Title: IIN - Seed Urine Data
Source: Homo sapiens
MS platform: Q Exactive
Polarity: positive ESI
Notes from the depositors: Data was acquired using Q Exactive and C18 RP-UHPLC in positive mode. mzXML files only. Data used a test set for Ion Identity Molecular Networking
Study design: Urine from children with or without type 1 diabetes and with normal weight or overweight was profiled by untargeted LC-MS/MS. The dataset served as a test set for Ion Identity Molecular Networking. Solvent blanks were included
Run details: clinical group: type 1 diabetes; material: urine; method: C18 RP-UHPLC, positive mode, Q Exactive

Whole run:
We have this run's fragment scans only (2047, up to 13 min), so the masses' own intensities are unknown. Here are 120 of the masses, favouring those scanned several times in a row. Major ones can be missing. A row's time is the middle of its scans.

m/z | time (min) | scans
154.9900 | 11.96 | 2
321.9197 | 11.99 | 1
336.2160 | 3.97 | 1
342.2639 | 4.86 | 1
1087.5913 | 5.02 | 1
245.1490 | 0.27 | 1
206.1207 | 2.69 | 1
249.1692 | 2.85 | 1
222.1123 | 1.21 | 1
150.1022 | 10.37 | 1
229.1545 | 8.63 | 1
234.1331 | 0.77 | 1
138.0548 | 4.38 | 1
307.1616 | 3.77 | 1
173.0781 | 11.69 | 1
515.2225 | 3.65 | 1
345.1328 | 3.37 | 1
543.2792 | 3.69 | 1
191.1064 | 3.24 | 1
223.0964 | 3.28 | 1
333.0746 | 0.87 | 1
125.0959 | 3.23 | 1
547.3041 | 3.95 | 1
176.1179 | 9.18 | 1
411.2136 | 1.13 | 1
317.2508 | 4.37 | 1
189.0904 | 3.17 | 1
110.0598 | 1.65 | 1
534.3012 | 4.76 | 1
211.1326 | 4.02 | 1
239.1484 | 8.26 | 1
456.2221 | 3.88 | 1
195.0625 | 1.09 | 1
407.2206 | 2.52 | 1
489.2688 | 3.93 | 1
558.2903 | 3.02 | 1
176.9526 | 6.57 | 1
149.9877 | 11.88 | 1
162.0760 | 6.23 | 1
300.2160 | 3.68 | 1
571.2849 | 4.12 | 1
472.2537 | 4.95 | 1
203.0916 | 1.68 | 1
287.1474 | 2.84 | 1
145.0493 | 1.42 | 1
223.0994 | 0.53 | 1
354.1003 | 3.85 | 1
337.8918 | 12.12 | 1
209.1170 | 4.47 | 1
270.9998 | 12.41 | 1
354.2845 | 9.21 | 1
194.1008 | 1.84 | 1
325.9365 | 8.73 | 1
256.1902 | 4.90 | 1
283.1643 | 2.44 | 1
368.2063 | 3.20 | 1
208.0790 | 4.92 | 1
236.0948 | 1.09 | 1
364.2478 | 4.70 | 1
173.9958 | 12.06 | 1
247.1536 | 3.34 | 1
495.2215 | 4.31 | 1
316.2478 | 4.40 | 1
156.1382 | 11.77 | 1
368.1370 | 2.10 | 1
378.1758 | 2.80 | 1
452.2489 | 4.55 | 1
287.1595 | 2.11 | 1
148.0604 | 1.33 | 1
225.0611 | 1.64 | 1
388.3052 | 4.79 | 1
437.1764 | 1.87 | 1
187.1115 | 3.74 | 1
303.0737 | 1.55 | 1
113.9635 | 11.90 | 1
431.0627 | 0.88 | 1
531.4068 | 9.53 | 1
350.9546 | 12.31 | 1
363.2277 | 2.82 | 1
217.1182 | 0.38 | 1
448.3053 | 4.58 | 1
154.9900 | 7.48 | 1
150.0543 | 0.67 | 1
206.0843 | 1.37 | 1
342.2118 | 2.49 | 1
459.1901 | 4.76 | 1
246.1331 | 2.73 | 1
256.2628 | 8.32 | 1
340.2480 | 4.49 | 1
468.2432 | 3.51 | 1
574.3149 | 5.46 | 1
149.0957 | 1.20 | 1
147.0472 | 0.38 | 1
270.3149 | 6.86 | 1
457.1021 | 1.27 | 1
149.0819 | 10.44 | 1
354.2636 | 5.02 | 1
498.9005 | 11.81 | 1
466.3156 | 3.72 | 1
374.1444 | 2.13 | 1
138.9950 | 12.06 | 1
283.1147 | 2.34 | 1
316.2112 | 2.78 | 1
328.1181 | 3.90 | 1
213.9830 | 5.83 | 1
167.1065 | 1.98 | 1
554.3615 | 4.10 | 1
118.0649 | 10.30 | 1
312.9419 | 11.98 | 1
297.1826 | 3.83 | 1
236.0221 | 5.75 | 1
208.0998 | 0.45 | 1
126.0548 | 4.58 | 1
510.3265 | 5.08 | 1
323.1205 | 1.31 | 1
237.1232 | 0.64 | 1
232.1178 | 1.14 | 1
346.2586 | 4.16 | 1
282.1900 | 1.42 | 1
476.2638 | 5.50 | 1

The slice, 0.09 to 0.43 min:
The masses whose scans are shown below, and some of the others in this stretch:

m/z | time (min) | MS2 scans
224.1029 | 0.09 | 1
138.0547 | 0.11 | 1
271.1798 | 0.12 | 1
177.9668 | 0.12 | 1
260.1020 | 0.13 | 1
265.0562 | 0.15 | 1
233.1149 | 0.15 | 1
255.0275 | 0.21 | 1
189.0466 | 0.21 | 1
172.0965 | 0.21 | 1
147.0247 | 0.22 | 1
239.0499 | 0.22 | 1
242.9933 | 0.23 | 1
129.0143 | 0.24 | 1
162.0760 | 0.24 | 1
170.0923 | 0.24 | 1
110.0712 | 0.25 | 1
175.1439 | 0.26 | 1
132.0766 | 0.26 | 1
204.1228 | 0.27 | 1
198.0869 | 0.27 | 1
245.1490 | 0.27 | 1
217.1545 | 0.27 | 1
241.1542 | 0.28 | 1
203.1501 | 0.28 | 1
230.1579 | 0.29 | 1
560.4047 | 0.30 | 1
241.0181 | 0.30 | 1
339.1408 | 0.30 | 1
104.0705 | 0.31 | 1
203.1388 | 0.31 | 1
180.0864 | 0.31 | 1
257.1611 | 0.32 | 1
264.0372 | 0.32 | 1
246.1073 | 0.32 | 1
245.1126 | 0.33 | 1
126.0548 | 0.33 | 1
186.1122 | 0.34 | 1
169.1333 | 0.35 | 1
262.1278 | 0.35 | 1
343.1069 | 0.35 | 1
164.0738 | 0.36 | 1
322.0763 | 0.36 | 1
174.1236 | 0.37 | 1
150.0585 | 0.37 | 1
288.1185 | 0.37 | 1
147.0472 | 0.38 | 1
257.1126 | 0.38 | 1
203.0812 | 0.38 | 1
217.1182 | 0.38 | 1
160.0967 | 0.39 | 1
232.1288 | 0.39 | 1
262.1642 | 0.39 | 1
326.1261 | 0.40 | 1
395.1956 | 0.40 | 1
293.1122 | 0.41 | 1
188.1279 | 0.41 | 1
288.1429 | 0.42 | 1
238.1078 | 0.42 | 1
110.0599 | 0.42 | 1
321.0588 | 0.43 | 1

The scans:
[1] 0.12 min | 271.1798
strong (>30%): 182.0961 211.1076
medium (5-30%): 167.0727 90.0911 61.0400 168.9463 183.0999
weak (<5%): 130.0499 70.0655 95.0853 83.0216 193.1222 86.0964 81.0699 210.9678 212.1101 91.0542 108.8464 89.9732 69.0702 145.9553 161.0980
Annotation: Doxylamine, CN(C)CCOC(C)(c1ccccc1)c1ccccn1 or a close isomer (C17H22N2O, [M+H]+). Confidence 0.91.
Structure candidates for C17H22N2O [M+H]+, most likely first:
  Doxylamine, CN(C)CCOC(C)(c1ccccc1)c1ccccn1: 0.43
  other: 0.57
Peaks:
  90.0911 C4H12NO+
  167.0727 C12H9N+•
  182.0961 C13H12N+

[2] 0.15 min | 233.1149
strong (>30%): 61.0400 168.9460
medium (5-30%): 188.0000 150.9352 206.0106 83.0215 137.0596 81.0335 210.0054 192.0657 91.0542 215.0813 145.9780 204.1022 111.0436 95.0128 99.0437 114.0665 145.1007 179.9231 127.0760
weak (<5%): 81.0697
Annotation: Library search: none. Formula: undetermined. Low-mass fragments fit 145.1007 C11H13+, 99.0437 C5H7O2+, 95.0128 C5H3O2+, 91.0542 C7H7+, 81.0335 C5H5O+.

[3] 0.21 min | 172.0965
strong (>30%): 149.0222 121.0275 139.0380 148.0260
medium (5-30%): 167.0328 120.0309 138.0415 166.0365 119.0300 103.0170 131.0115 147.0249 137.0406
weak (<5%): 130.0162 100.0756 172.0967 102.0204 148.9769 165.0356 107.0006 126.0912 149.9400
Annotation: Ion formula probably C8H14NO3+. Some main peaks are unassigned, so the spectrum may be mixed.

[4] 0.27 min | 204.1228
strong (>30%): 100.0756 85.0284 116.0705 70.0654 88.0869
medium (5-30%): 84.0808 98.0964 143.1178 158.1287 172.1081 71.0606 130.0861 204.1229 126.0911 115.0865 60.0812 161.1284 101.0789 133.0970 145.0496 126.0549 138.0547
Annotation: Ion formula C9H18NO4+; adduct and structure open. Confidence 1.00.
Peaks:
  60.0812 C3H10N+
  70.0654 C4H8N+
  84.0808 C5H10N+
  85.0284 C4H5O2+
  98.0964 C6H12N+
  100.0756 C5H10NO+
  116.0705 C5H10NO2+
  126.0549 C6H8NO2+
  126.0911 C7H12NO+
  130.0861 C6H12NO2+
  138.0547 C7H8NO2+
  145.0496 C6H9O4+
  204.1229 C9H18NO4+ (precursor)

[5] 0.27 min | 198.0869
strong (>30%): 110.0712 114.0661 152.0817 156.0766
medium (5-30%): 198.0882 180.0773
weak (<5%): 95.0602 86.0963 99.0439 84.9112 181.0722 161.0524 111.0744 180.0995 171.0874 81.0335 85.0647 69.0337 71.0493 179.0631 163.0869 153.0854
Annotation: Formula C8H11N3O3, ion [M+H]+. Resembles N-Acetylhistidine (CC(=O)NC(Cc1c[nH]cn1)C(=O)O) but not peak for peak; possibly an isomer.
Peaks:
  95.0602 C5H7N2+
  110.0712 C5H8N3+
  152.0817 C7H10N3O+
  156.0766 C6H10N3O2+
  180.0773 C8H10N3O2+
  198.0882 C8H12N3O3+ (precursor)

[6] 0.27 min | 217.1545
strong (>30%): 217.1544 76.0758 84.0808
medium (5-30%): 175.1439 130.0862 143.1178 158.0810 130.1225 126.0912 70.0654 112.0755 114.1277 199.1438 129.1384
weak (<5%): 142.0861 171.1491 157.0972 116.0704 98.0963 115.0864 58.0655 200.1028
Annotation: Ion formula C10H21N2O3+; adduct and structure open. Confidence 0.90.
Peaks:
  58.0655 C3H8N+
  70.0654 C4H8N+
  76.0758 C3H10NO+
  84.0808 C5H10N+
  98.0963 C6H12N+
  112.0755 C6H10NO+
  114.1277 C7H16N+
  115.0864 C5H11N2O+
  116.0704 C5H10NO2+
  126.0912 C7H12NO+
  129.1384 C7H17N2+
  130.0862 C6H12NO2+
  130.1225 C7H16NO+
  142.0861 C7H12NO2+
  143.1178 C7H15N2O+
  157.0972 C7H13N2O2+
  158.0810 C7H12NO3+
  171.1491 C9H19N2O+
  175.1439 C8H19N2O2+
  199.1438 C10H19N2O2+
  217.1544 C10H21N2O3+ (precursor)

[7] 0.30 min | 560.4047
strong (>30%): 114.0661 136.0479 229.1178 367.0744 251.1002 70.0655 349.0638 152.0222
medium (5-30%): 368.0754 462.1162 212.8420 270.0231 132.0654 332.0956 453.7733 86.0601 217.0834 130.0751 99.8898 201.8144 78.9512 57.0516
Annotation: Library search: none. Formula: undetermined. Low-mass fragments fit 132.0654 C5H10NO3+, 114.0661 C4H8N3O+, 86.0601 C4H8NO+, 70.0655 C4H8N+. Often a marker: 70.0655 (proline immonium); isomers are possible.

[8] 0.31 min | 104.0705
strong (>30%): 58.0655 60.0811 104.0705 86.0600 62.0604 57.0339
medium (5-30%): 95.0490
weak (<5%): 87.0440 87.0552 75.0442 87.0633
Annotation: Ion formula C4H10NO2+; adduct and structure open. May be an in-source fragment. Confidence 1.00.
Peaks:
  57.0339 C3H5O+
  58.0655 C3H8N+
  60.0811 C3H10N+
  62.0604 C2H8NO+
  86.0600 C4H8NO+
  87.0440 C4H7O2+
  104.0705 C4H10NO2+ (precursor)

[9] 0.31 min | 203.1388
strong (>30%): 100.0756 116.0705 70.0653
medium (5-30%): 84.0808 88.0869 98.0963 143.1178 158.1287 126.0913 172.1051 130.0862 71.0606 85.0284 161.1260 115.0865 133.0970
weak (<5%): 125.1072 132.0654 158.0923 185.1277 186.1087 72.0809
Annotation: Ion formula C9H19N2O3+; adduct and structure open. Confidence 1.00.
Peaks:
  70.0653 C4H8N+
  71.0606 C3H7N2+
  84.0808 C5H10N+
  85.0284 C4H5O2+
  98.0963 C6H12N+
  100.0756 C5H10NO+
  115.0865 C5H11N2O+
  116.0705 C5H10NO2+
  125.1072 C7H13N2+
  126.0913 C7H12NO+
  130.0862 C6H12NO2+
  132.0654 C5H10NO3+
  133.0970 C5H13N2O2+
  143.1178 C7H15N2O+

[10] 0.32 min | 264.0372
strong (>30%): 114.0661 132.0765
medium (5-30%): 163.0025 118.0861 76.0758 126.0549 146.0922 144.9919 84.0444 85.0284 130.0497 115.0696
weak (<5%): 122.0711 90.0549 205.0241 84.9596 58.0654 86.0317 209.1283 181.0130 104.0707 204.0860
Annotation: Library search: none. Tentative formulas, best first: C7H11N3O6P+, score 0.18. Low-mass fragments fit 130.0497 C5H8NO3+, 126.0549 C6H8NO2+, 114.0661 C4H8N3O+, 85.0284 C4H5O2+, 84.0444 C4H6NO+, 76.0758 C3H10NO+.

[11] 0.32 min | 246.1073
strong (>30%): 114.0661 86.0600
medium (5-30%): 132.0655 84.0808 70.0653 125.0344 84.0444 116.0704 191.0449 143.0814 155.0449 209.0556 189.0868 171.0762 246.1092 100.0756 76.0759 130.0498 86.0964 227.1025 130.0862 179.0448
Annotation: C9H16N3O5+; most likely C9H15N3O5 as [M+H]+. No structure assigned. Confidence 0.81.
Peaks:
  70.0653 C4H8N+
  76.0759 C3H10NO+
  84.0444 C4H6NO+
  84.0808 C5H10N+
  86.0600 C4H8NO+
  86.0964 C5H12N+
  100.0756 C5H10NO+
  114.0661 C4H8N3O+
  125.0344 C5H5N2O2+
  130.0498 C5H8NO3+
  130.0862 C6H12NO2+
  132.0655 C5H10NO3+
  143.0814 C6H11N2O2+
  155.0449 C6H7N2O3+
  171.0762 C7H11N2O3+
  179.0448 C8H7N2O3+
  189.0868 C7H13N2O4+
  246.1092 C9H16N3O5+ (precursor)

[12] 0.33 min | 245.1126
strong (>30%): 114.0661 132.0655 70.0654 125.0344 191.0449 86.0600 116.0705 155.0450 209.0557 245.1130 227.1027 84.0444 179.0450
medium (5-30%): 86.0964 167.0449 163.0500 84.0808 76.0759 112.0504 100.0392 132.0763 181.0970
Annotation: C10H17N2O5+; most likely C10H16N2O5 as [M+H]+. No structure assigned. Confidence 0.96.
Peaks:
  70.0654 C4H8N+
  76.0759 C3H10NO+
  84.0444 C4H6NO+
  84.0808 C5H10N+
  86.0600 C4H8NO+
  86.0964 C5H12N+
  100.0392 C4H6NO2+
  116.0705 C5H10NO2+
  125.0344 C5H5N2O2+
  132.0655 C5H10NO3+
  155.0450 C6H7N2O3+
  163.0500 C8H7N2O2+
  167.0449 C7H7N2O3+
  179.0450 C8H7N2O3+
  181.0970 C9H13N2O2+
  227.1027 C10H15N2O4+
  245.1130 C10H17N2O5+ (precursor)

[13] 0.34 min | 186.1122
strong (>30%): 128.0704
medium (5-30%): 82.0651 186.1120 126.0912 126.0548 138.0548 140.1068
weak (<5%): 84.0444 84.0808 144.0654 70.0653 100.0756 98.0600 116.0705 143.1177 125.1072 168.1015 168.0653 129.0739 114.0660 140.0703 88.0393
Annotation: Ion formula C9H16NO3+; adduct and structure open. Confidence 1.00.
Peaks:
  82.0651 C5H8N+
  84.0444 C4H6NO+
  84.0808 C5H10N+
  126.0548 C6H8NO2+
  126.0912 C7H12NO+
  128.0704 C6H10NO2+
  138.0548 C7H8NO2+
  140.1068 C8H14NO+
  144.0654 C6H10NO3+
  186.1120 C9H16NO3+ (precursor)

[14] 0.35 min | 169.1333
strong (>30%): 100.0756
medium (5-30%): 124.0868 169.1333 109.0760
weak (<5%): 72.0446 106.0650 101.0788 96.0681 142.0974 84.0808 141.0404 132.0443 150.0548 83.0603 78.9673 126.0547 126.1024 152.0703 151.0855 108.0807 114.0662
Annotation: Ion formula C9H17N2O+; adduct and structure open. Confidence 0.98.
Peaks:
  100.0756 C5H10NO+
  109.0760 C6H9N2+
  169.1333 C9H17N2O+ (precursor)

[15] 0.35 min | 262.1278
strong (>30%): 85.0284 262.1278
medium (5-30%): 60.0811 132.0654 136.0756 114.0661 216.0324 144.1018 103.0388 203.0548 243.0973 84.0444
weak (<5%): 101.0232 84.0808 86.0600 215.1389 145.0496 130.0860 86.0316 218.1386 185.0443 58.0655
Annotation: [M+H]+ of CAR 4:1;O2, C11H19NO6 (rule-based lipid annotation).
Peaks:
  60.0811 C3H10N+
  84.0444 C4H6NO+
  84.0808 C5H10N+
  85.0284 C4H5O2+
  101.0232 C4H5O3+
  103.0388 C4H7O3+
  132.0654 C5H10NO3+
  136.0756 C8H10NO+
  144.1018 C7H14NO2+
  203.0548 C8H11O6+
  262.1278 C11H20NO6+ (precursor)

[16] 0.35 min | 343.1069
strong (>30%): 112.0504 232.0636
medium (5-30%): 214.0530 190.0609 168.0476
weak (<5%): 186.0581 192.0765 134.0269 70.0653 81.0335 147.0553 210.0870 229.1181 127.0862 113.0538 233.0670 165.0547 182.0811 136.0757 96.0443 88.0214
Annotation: C13H19N4O5S+; most likely C13H18N4O5S as [M+H]+. No structure assigned. Confidence 0.86. Likely class: Carboxylic acids and derivatives.
Structure candidates for C13H18N4O5S [M+H]+, most likely first:
  Nc1ccn(C2OC(CSCCC(N)C(=O)O)=CC2O)c(=O)n1: 0.44
  other: 0.56
Peaks:
  112.0504 C4H6N3O+
  168.0476 C8H10NOS+
  190.0609 C9H8N3O2+
  214.0530 C9H12NO3S+
  232.0636 C9H14NO4S+

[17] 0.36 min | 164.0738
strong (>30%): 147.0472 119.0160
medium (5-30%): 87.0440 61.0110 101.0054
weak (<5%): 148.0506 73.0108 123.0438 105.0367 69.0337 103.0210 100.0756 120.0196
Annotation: Ion formula C6H14NO2S+; adduct and structure open. Confidence 1.00.
Peaks:
  61.0110 C2H5S+
  87.0440 C4H7O2+
  101.0054 C4H5OS+
  119.0160 C4H7O2S+
  147.0472 C6H11O2S+

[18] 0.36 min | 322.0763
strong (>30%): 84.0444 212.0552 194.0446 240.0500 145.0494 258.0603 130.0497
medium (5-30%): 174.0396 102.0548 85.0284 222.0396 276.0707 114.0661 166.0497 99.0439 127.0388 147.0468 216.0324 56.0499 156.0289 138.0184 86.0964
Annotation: C11H16NO10+; most likely C11H15NO10 as [M+H]+. No structure assigned. Confidence 0.96.
Peaks:
  56.0499 C3H6N+
  84.0444 C4H6NO+
  85.0284 C4H5O2+
  86.0964 C5H12N+
  99.0439 C5H7O2+
  102.0548 C4H8NO2+
  127.0388 C6H7O3+
  130.0497 C5H8NO3+
  138.0184 C6H4NO3+
  145.0494 C6H9O4+
  156.0289 C6H6NO4+
  166.0497 C8H8NO3+
  174.0396 C6H8NO5+
  194.0446 C9H8NO4+
  212.0552 C9H10NO5+
  222.0396 C10H8NO5+
  240.0500 C10H10NO6+
  258.0603 C10H12NO7+
  276.0707 C10H14NO8+

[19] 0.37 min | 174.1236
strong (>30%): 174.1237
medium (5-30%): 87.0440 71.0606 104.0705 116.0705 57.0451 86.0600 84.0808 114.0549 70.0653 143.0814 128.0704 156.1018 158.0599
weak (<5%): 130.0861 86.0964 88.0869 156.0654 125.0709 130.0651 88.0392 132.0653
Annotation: C7H16N3O2+; most likely C7H15N3O2 as [M+H]+. No structure assigned. Confidence 0.95.
Structure candidates for C7H15N3O2 [M+H]+, most likely first:
  CN=C(NC)NCCCC(=O)O (in silico): 0.22
  other: 0.78
Peaks:
  57.0451 C2H5N2+
  70.0653 C4H8N+
  71.0606 C3H7N2+
  84.0808 C5H10N+
  86.0600 C4H8NO+
  86.0964 C5H12N+
  87.0440 C4H7O2+
  88.0392 C3H6NO2+
  88.0869 C3H10N3+
  104.0705 C4H10NO2+
  114.0549 C5H8NO2+
  116.0705 C5H10NO2+
  125.0709 C6H9N2O+
  128.0704 C6H10NO2+
  130.0861 C6H12NO2+
  143.0814 C6H11N2O2+
  174.1237 C7H16N3O2+ (precursor)

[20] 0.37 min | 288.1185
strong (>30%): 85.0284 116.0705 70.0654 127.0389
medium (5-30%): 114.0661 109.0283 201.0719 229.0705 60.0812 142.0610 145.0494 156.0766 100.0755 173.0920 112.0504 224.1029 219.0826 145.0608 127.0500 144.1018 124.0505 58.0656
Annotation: [M+H]+ of C11H17N3O6; a weak lead is Asp-Gly-Pro, NC(CC(=O)O)C(=O)NCC(=O)N1CCCC1C(=O)O or something close to it. Confidence 0.51.
Structure candidates for C11H17N3O6 [M+H]+, most likely first:
  Asp-Gly-Pro, NC(CC(=O)O)C(=O)NCC(=O)N1CCCC1C(=O)O: 0.41
  other: 0.59
Peaks:
  58.0656 C3H8N+
  60.0812 C3H10N+
  70.0654 C4H8N+
  85.0284 C4H5O2+
  100.0755 C5H10NO+
  109.0283 C6H5O2+
  112.0504 C4H6N3O+
  114.0661 C4H8N3O+
  116.0705 C5H10NO2+
  124.0505 C5H6N3O+
  127.0389 C6H7O3+
  127.0500 C5H7N2O2+
  142.0610 C5H8N3O2+
  144.1018 C7H14NO2+
  145.0494 C6H9O4+
  145.0608 C5H9N2O3+
  156.0766 C6H10N3O2+
  173.0920 C7H13N2O3+
  224.1029 C10H14N3O3+
  229.0705 C10H13O6+

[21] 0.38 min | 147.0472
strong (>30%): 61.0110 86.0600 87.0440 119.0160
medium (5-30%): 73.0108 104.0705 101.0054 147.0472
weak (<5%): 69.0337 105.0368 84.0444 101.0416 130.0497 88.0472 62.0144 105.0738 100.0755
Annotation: Ion formula C6H11O2S+; adduct and structure open. This ion alone may not settle the call. Confidence 0.98.
Peaks:
  61.0110 C2H5S+
  69.0337 C4H5O+
  73.0108 C3H5S+
  87.0440 C4H7O2+
  101.0054 C4H5OS+
  119.0160 C4H7O2S+
  147.0472 C6H11O2S+ (precursor)

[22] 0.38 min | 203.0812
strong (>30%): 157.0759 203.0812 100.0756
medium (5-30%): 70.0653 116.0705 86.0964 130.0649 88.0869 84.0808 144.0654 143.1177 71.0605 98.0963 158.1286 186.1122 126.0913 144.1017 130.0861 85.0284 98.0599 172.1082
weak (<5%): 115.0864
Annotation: Ion formula C11H11N2O2+; adduct and structure open. Confidence 0.99.
Peaks:
  71.0605 C3H7N2+
  85.0284 C4H5O2+
  98.0599 C5H8NO+
  130.0649 C9H8N+
  157.0759 C10H9N2+
  203.0812 C11H11N2O2+ (precursor)

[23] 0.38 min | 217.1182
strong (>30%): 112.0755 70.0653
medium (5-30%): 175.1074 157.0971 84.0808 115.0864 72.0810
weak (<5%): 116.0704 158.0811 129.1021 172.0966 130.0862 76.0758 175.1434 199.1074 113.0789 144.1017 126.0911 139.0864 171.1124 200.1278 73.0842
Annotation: Neutral formula C9H16N2O4 ([M+H]+); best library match 2,5-Bis(acetylamino)pentanoic acid, SMILES CC(=O)NCCCC(NC(C)=O)C(=O)O.
Peaks:
  70.0653 C4H8N+
  72.0810 C4H10N+
  84.0808 C5H10N+
  112.0755 C6H10NO+
  115.0864 C5H11N2O+
  116.0704 C5H10NO2+
  129.1021 C6H13N2O+
  130.0862 C6H12NO2+
  139.0864 C7H11N2O+
  144.1017 C7H14NO2+
  157.0971 C7H13N2O2+
  158.0811 C7H12NO3+
  171.1124 C8H15N2O2+
  175.1074 C7H15N2O3+
  199.1074 C9H15N2O3+

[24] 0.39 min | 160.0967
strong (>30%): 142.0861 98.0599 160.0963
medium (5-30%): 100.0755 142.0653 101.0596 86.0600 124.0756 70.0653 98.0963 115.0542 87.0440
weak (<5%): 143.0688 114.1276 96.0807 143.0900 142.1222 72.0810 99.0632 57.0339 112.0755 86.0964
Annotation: Ion formula C7H14NO3+; adduct and structure open. Confidence 1.00.
Peaks:
  70.0653 C4H8N+
  86.0600 C4H8NO+
  87.0440 C4H7O2+
  96.0807 C6H10N+
  98.0599 C5H8NO+
  98.0963 C6H12N+
  100.0755 C5H10NO+
  101.0596 C5H9O2+
  124.0756 C7H10NO+
  142.0861 C7H12NO2+
  160.0963 C7H14NO3+ (precursor)

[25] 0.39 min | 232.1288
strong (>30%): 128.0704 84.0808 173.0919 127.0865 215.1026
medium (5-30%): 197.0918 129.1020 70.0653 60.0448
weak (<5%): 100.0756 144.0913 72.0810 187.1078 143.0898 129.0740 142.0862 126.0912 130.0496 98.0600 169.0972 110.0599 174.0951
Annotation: Ion formula C9H18N3O4+; adduct and structure open. Confidence 1.00.
Peaks:
  60.0448 C2H6NO+
  70.0653 C4H8N+
  72.0810 C4H10N+
  84.0808 C5H10N+
  100.0756 C5H10NO+
  127.0865 C6H11N2O+
  128.0704 C6H10NO2+
  129.1020 C6H13N2O+
  173.0919 C7H13N2O3+
  197.0918 C9H13N2O3+
  215.1026 C9H15N2O4+

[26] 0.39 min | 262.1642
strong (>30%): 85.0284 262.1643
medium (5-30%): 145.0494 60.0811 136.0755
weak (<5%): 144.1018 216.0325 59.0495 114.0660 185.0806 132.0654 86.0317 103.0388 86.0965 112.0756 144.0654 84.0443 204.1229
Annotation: acylcarnitine; CAR 5:0;O; C12H23NO5; [M+H]+.
Peaks:
  60.0811 C3H10N+
  85.0284 C4H5O2+
  136.0755 C8H10NO+
  144.1018 C7H14NO2+
  145.0494 C6H9O4+
  262.1643 C12H24NO5+ (precursor)

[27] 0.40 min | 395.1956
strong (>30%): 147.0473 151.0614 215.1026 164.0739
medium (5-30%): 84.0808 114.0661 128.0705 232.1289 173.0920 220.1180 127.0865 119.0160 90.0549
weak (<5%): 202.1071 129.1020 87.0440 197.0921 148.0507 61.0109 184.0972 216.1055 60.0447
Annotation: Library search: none. Formula: undetermined. Low-mass fragments fit 173.0920 C7H13N2O3+, 151.0614 C6H7N4O+, 128.0705 C6H10NO2+, 127.0865 C6H11N2O+, 114.0661 C4H8N3O+, 90.0549 C3H8NO2+, 84.0808 C5H10N+. Often a marker: 84.0808 (lysine or pipecolate immonium); isomers are possible.

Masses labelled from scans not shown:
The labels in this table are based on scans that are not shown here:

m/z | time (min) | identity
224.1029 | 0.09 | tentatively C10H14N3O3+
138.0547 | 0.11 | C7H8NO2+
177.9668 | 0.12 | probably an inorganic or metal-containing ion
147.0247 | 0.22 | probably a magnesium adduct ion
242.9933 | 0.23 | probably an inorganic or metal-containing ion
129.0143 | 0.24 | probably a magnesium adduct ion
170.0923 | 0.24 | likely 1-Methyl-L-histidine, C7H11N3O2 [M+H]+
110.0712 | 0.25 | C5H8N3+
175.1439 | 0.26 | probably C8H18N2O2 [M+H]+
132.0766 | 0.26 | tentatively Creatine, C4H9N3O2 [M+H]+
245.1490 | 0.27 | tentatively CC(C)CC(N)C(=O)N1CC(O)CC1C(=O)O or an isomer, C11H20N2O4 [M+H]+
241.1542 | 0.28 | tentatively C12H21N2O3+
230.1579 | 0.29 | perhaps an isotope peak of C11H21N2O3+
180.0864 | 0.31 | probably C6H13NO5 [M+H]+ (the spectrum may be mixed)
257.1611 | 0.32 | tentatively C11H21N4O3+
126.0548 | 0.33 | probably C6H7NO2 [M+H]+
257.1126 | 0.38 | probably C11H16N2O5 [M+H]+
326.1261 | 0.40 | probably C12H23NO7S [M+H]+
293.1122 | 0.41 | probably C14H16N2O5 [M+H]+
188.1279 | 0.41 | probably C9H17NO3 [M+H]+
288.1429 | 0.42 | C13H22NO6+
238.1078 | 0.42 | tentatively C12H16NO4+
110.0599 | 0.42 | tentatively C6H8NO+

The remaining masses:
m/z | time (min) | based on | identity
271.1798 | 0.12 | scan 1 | Doxylamine or an isomer, C17H22N2O [M+H]+
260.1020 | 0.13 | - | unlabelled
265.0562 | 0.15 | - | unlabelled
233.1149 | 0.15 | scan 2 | unlabelled
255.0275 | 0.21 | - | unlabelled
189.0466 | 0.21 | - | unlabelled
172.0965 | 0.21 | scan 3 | tentatively C8H14NO3+ (the spectrum may be mixed)
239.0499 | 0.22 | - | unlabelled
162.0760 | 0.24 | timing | probably [M+H-H2O]+ of the molecule that gives 180.0864 (C6H13NO5)
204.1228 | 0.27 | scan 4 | C9H18NO4+
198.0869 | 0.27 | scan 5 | tentatively N-Acetylhistidine or an isomer, C8H11N3O3 [M+H]+
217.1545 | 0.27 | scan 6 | C10H21N2O3+
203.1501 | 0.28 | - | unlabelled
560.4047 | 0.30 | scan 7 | unlabelled
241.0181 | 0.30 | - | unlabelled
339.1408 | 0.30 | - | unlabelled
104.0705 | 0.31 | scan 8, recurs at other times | C4H10NO2+ (perhaps background, or a peak's tail)
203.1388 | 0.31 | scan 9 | C9H19N2O3+
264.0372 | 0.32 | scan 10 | unlabelled
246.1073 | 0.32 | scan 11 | probably C9H15N3O5 [M+H]+
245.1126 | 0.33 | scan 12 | probably C10H16N2O5 [M+H]+
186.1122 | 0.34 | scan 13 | C9H16NO3+
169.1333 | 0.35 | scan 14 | C9H17N2O+
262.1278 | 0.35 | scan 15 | CAR 4:1;O2, C11H19NO6 [M+H]+
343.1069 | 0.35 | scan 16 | probably C13H18N4O5S [M+H]+
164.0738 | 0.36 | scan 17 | C6H14NO2S+
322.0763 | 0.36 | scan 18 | probably C11H15NO10 [M+H]+
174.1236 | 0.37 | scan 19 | probably C7H15N3O2 [M+H]+
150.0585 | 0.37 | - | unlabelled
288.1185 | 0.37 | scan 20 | tentatively Asp-Gly-Pro or an isomer, C11H17N3O6 [M+H]+
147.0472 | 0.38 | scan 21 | probably C6H11O2S+
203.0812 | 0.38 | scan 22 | C11H11N2O2+
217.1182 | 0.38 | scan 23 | putatively 2,5-Bis(acetylamino)pentanoic acid, C9H16N2O4 [M+H]+
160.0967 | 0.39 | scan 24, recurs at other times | C7H14NO3+ (perhaps background, or a peak's tail)
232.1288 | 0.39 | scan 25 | C9H18N3O4+
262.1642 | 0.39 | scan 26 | CAR 5:0;O, C12H23NO5 [M+H]+
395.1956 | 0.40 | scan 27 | unlabelled
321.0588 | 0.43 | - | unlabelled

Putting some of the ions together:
- At 0.31 min, 2 masses probably come from one molecule, C6H13NO5: 180.0864 [M+H]+ and 162.0760 [M+H-H2O]+.